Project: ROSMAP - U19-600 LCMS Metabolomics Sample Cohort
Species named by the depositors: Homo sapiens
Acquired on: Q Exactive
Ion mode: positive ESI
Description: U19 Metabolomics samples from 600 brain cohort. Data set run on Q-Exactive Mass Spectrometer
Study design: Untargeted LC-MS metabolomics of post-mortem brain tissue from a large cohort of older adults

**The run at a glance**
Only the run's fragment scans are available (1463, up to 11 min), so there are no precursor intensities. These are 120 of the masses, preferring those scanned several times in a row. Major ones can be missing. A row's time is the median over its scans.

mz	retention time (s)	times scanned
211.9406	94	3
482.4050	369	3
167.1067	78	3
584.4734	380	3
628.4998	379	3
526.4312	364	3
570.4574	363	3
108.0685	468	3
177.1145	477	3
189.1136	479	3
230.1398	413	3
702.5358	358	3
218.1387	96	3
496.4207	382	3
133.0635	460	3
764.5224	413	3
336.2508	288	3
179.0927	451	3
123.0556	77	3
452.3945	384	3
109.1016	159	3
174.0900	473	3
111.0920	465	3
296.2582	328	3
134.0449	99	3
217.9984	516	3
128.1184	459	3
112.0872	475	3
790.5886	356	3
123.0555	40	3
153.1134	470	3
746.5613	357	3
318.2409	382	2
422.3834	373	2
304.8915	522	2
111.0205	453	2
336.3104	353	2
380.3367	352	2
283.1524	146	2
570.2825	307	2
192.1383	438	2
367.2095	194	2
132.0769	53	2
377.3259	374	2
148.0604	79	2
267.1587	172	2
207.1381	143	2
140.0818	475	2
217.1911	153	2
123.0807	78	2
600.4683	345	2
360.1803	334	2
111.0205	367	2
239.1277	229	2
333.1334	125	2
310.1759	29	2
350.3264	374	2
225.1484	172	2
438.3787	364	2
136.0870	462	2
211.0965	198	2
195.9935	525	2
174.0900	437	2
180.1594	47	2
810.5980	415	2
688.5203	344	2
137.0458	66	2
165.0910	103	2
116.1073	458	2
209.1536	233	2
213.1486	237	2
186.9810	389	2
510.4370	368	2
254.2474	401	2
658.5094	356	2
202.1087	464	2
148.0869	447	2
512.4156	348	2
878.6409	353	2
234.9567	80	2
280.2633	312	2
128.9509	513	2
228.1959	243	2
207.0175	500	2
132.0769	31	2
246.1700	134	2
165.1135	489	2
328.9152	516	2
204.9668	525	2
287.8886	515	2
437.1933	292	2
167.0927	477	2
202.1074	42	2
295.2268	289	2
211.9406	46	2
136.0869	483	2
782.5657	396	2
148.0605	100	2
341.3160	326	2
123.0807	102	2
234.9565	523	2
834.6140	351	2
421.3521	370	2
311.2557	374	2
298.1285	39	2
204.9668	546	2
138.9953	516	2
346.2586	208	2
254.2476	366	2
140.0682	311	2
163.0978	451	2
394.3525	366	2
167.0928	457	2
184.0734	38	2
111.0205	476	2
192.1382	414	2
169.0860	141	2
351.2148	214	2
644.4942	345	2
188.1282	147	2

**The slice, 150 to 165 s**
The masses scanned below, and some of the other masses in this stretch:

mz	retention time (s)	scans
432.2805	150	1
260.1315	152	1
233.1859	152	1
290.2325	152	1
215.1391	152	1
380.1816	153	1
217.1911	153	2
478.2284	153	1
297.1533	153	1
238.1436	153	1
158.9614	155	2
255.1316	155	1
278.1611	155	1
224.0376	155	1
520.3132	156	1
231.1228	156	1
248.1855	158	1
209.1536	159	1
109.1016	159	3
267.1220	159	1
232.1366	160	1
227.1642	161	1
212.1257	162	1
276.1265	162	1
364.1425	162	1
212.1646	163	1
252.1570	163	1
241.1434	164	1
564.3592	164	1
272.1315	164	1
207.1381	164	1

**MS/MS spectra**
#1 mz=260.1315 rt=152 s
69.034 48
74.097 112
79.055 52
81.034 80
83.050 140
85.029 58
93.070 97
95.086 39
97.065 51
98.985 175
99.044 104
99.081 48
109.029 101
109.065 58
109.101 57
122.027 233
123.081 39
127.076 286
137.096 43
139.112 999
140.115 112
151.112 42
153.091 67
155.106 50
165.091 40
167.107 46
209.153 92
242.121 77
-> Ion C12H22NO3S+, likely [M+H]+ of C12H21NO3S; structure open. Confidence 0.78.

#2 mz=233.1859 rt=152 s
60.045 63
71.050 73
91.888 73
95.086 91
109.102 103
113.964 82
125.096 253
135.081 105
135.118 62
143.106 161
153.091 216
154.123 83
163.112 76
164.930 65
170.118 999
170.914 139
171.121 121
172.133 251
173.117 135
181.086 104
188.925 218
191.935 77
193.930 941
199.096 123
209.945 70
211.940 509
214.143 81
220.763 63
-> Best ion formula, uncertain: C11H25N2O3+. This ion alone may not settle the call. Much of the strong signal is not assigned to this ion.

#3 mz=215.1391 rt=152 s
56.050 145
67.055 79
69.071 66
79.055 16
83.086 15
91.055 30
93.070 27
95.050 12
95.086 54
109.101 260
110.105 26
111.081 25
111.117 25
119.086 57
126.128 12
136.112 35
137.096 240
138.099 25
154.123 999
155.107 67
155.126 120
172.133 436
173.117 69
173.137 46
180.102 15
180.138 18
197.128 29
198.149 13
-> Ion C10H19N2O3+, likely [M+H]+ of C10H18N2O3; structure open. Confidence 0.95.
Possible structures for C10H18N2O3 [M+H]+ (probability): Dethiobiotin, CC1NC(=O)NC1CCCCCC(=O)O, p=0.34 | 2-[1-[(carbamoylamino)methyl]cyclohexyl]acetic acid, NC(=O)NCC1(CC(=O)O)CCCCC1, p=0.04 | other, p=0.62

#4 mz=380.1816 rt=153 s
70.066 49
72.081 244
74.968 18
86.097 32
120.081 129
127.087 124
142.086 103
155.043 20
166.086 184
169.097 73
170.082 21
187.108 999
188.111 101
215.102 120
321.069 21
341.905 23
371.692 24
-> Tentatively Asp-Val-Phe, CC(C)C(NC(=O)C(N)CC(=O)O)C(=O)NC(Cc1ccccc1)C(=O)O or a related isomer (C18H25N3O6, [M+H]+). Confidence 0.68. Class: Polypeptides.

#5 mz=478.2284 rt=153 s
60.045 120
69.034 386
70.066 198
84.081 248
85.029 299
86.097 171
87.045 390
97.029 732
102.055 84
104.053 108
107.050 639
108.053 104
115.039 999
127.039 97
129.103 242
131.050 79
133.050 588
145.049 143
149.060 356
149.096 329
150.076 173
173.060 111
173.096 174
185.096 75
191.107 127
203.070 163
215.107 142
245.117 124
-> The ion is C21H36NO11+. Confidence 1.00.

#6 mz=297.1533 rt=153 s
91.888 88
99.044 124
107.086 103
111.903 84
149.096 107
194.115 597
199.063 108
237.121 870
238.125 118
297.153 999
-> Low-mass fragments fit 149.096 C10H13O+, 107.086 C8H11+, 99.044 C5H7O2+. Candidate ion formulas, none certain: C11H22N4NaO4+, score 0.10. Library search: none.

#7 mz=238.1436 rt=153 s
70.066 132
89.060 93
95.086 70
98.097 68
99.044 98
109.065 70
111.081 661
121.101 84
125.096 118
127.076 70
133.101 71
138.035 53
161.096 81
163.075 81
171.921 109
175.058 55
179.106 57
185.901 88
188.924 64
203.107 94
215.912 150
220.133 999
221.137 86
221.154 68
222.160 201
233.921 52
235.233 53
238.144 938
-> The ion is C13H20NO3+. Confidence 0.99.

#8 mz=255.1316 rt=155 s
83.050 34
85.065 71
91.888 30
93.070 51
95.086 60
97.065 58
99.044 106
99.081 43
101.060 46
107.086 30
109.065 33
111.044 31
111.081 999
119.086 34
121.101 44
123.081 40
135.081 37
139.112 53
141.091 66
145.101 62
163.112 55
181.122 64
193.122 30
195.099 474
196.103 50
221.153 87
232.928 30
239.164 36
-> Low-mass fragments fit 141.091 C8H13O2+, 111.081 C7H11O+, 99.044 C5H7O2+, 95.086 C7H11+, 85.065 C5H9O+. Formula: undetermined. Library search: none.

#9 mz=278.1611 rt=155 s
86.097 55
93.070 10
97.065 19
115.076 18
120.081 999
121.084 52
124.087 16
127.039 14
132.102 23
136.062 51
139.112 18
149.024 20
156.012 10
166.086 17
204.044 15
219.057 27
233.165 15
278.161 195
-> Low-mass fragments fit 136.062 C5H6N5+, 120.081 C8H10N+, 86.097 C5H12N+. Candidate ion formulas, none certain: C13H20N5O2+, score 0.74. The first would be C13H19N5O2 as [M+H]+. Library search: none.

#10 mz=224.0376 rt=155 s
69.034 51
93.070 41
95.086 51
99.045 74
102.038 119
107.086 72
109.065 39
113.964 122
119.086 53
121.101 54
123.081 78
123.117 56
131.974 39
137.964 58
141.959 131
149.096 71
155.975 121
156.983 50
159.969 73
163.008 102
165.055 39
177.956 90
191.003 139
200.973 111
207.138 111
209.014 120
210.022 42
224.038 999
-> Precursor loses C5H8 to 155.975. Best ion formula, uncertain: C10H10NO3S+. Confidence 0.50.

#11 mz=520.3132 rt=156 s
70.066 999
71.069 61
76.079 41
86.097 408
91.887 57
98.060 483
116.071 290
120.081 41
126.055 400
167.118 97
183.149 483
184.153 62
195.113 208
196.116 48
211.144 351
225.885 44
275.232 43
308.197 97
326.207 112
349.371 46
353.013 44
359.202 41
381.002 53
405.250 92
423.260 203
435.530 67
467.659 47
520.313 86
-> Ion C26H42N5O6+, likely [M+H]+ of C26H41N5O6; structure open. Confidence 0.98.
Possible structures for C26H41N5O6 [M+H]+ (probability): CC(C)CC(NC(=O)C1CCCN1C(=O)C1CCCN1C(=O)C1CCCN1)C(=O)N1CCCC1C(=O)O (in silico), p=0.11 | other, p=0.89

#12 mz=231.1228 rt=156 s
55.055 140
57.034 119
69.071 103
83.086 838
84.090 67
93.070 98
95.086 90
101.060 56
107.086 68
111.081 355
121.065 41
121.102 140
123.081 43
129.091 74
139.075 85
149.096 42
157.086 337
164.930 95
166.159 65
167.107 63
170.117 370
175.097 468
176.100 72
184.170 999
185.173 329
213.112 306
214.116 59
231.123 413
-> Precursor loses H2O to 213.112, C6H10O5 to 69.071. Ion C11H19O5+, likely [M+H]+ of C11H18O5; structure open. Confidence 0.79.
Possible structures for C11H18O5 [M+H]+ (probability): 8-(oxiran-2-ylmethoxy)-8-oxooctanoic acid, O=C(O)CCCCCCC(=O)OCC1CO1, p=0.23 | other, p=0.77

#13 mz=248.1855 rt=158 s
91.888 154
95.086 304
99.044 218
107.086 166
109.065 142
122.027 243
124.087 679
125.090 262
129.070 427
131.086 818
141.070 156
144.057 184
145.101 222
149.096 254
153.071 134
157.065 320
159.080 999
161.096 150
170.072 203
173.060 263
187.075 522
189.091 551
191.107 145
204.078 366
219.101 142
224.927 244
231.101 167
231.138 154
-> The ion is C12H26NO4+. This ion alone may not settle the call. Much of the strong signal is not assigned to this ion.

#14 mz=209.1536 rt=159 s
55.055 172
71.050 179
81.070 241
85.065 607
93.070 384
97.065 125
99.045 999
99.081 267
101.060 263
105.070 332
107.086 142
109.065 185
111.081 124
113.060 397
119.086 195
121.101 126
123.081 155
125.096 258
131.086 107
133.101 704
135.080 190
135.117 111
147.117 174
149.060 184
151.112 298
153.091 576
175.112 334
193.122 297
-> The ion is C13H21O2+. Confidence 1.00.

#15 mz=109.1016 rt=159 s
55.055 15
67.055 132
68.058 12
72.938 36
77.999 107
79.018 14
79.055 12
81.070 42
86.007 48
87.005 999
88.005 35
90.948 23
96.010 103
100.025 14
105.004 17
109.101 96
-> Precursor loses C3H6 to 67.055. The ion is C8H13+. This scan alone may not settle the call. Much of the strong signal is not assigned to this ion.

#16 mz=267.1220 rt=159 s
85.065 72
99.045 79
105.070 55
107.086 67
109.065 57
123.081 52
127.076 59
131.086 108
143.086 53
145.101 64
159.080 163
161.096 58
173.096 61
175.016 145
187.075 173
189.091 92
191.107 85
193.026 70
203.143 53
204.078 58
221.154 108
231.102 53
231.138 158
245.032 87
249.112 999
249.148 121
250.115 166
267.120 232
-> Precursor loses H2O to 249.112. Ion C14H19O5+, likely [M+H]+ of C14H18O5; structure open. Confidence 0.89.

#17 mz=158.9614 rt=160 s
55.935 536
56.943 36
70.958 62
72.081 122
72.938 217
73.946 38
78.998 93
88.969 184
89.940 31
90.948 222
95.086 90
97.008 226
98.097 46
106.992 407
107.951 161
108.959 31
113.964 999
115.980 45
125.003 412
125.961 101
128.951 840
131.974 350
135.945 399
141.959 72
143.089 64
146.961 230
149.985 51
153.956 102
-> Reads as salt cluster ion. Confidence 0.80.

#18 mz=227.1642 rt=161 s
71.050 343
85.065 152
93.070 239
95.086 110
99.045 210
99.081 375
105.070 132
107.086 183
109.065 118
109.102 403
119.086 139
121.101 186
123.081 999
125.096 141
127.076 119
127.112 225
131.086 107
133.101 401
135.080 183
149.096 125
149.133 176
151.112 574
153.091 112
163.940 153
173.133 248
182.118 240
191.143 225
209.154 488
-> Ion C13H23O3+, likely [M+H]+ of C13H22O3; structure open. Confidence 0.88.
Possible structures for C13H22O3 [M+H]+ (probability): 6,6-dimethyl-2,5,10-undecanetrione, CC(=O)CCCC(C)(C)C(=O)CCC(C)=O, p=0.19 | other, p=0.81

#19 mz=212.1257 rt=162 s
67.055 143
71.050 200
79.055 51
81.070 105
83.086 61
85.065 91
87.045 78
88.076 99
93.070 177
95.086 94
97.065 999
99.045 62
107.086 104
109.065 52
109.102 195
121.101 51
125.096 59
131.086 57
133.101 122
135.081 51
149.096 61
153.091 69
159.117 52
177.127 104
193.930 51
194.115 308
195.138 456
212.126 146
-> Precursor loses H2O to 194.115. Low-mass fragments fit 88.076 C4H10NO+, 87.045 C4H7O2+, 85.065 C5H9O+. Formula: undetermined. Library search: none.

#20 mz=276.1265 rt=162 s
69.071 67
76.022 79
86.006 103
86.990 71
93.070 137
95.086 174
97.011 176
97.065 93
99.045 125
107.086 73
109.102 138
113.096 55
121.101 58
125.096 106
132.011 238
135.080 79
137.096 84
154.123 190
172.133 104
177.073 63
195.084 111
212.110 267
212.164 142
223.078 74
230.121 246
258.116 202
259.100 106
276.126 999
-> Precursor loses NH3 to 259.100, H2O to 258.116, CH2O2 to 230.121, CH2O2 + H2O to 212.110. [M+H]+ of C12H21NO4S; best candidate, uncertain: 2-(7-carboxyheptyl)-1,3-thiazolidine-4-carboxylic acid, O=C(O)CCCCCCCC1NC(C(=O)O)CS1. Confidence 0.66. Class: Carboxylic acids and derivatives.
Possible structures for C12H21NO4S [M+H]+ (probability): 2-(7-carboxyheptyl)-1,3-thiazolidine-4-carboxylic acid, O=C(O)CCCCCCCC1NC(C(=O)O)CS1, p=0.66 | other, p=0.34

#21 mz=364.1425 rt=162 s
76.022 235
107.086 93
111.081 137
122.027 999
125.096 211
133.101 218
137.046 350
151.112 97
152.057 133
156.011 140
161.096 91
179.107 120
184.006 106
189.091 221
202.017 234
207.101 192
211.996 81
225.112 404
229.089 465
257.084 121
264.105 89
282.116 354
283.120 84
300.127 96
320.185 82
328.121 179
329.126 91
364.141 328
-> Ion C15H26NO7S+, likely [M+H]+ of C15H25NO7S; structure open. Confidence 0.94.

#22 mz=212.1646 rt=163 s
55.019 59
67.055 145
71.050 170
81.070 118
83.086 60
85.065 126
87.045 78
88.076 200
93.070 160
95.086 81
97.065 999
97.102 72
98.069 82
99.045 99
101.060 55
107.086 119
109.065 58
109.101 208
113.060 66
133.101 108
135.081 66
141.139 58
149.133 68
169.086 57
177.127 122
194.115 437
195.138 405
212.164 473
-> The ion is C12H22NO2+. Confidence 0.99.

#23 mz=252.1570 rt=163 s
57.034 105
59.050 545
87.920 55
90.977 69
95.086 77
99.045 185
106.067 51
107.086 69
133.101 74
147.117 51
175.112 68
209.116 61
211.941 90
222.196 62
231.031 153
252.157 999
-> Low-mass fragments fit 99.045 C5H7O2+, 95.086 C7H11+. Formula: undetermined. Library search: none.

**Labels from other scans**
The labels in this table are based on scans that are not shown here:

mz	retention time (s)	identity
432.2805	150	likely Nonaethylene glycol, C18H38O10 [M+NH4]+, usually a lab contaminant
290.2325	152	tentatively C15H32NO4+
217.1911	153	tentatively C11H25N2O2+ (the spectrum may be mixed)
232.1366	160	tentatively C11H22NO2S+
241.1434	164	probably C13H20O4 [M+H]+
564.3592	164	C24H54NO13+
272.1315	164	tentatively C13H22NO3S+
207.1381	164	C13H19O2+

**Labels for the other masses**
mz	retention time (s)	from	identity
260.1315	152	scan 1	probably C12H21NO3S [M+H]+
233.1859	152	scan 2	tentatively C11H25N2O3+ (the spectrum may be mixed)
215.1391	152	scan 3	probably C10H18N2O3 [M+H]+
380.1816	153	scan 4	tentatively Asp-Val-Phe or an isomer, C18H25N3O6 [M+H]+
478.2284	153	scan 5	C21H36NO11+
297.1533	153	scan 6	not assigned
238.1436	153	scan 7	C13H20NO3+
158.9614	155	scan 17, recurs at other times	probably a salt cluster ion (perhaps background, or a peak's tail)
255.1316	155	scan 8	not assigned
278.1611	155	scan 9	not assigned
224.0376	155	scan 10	tentatively C10H10NO3S+
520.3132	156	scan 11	probably C26H41N5O6 [M+H]+
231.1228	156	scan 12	probably C11H18O5 [M+H]+
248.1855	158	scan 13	probably C12H26NO4+ (the spectrum may be mixed)
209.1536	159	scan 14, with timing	probably [M+H-H2O]+ of the molecule that gives 227.1642 (C13H22O3)
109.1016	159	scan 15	probably C8H13+ (the spectrum may be mixed)
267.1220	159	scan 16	probably C14H18O5 [M+H]+
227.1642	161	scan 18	probably C13H22O3 [M+H]+
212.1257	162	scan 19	not assigned
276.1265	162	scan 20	tentatively 2-(7-carboxyheptyl)-1,3-thiazolidine-4-carboxylic acid, C12H21NO4S [M+H]+
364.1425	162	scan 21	probably C15H25NO7S [M+H]+
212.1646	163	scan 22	C12H22NO2+
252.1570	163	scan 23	not assigned

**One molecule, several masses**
- At 161 s, 2 masses probably come from one molecule, C13H22O3: 227.1642 [M+H]+ and 209.1536 [M+H-H2O]+.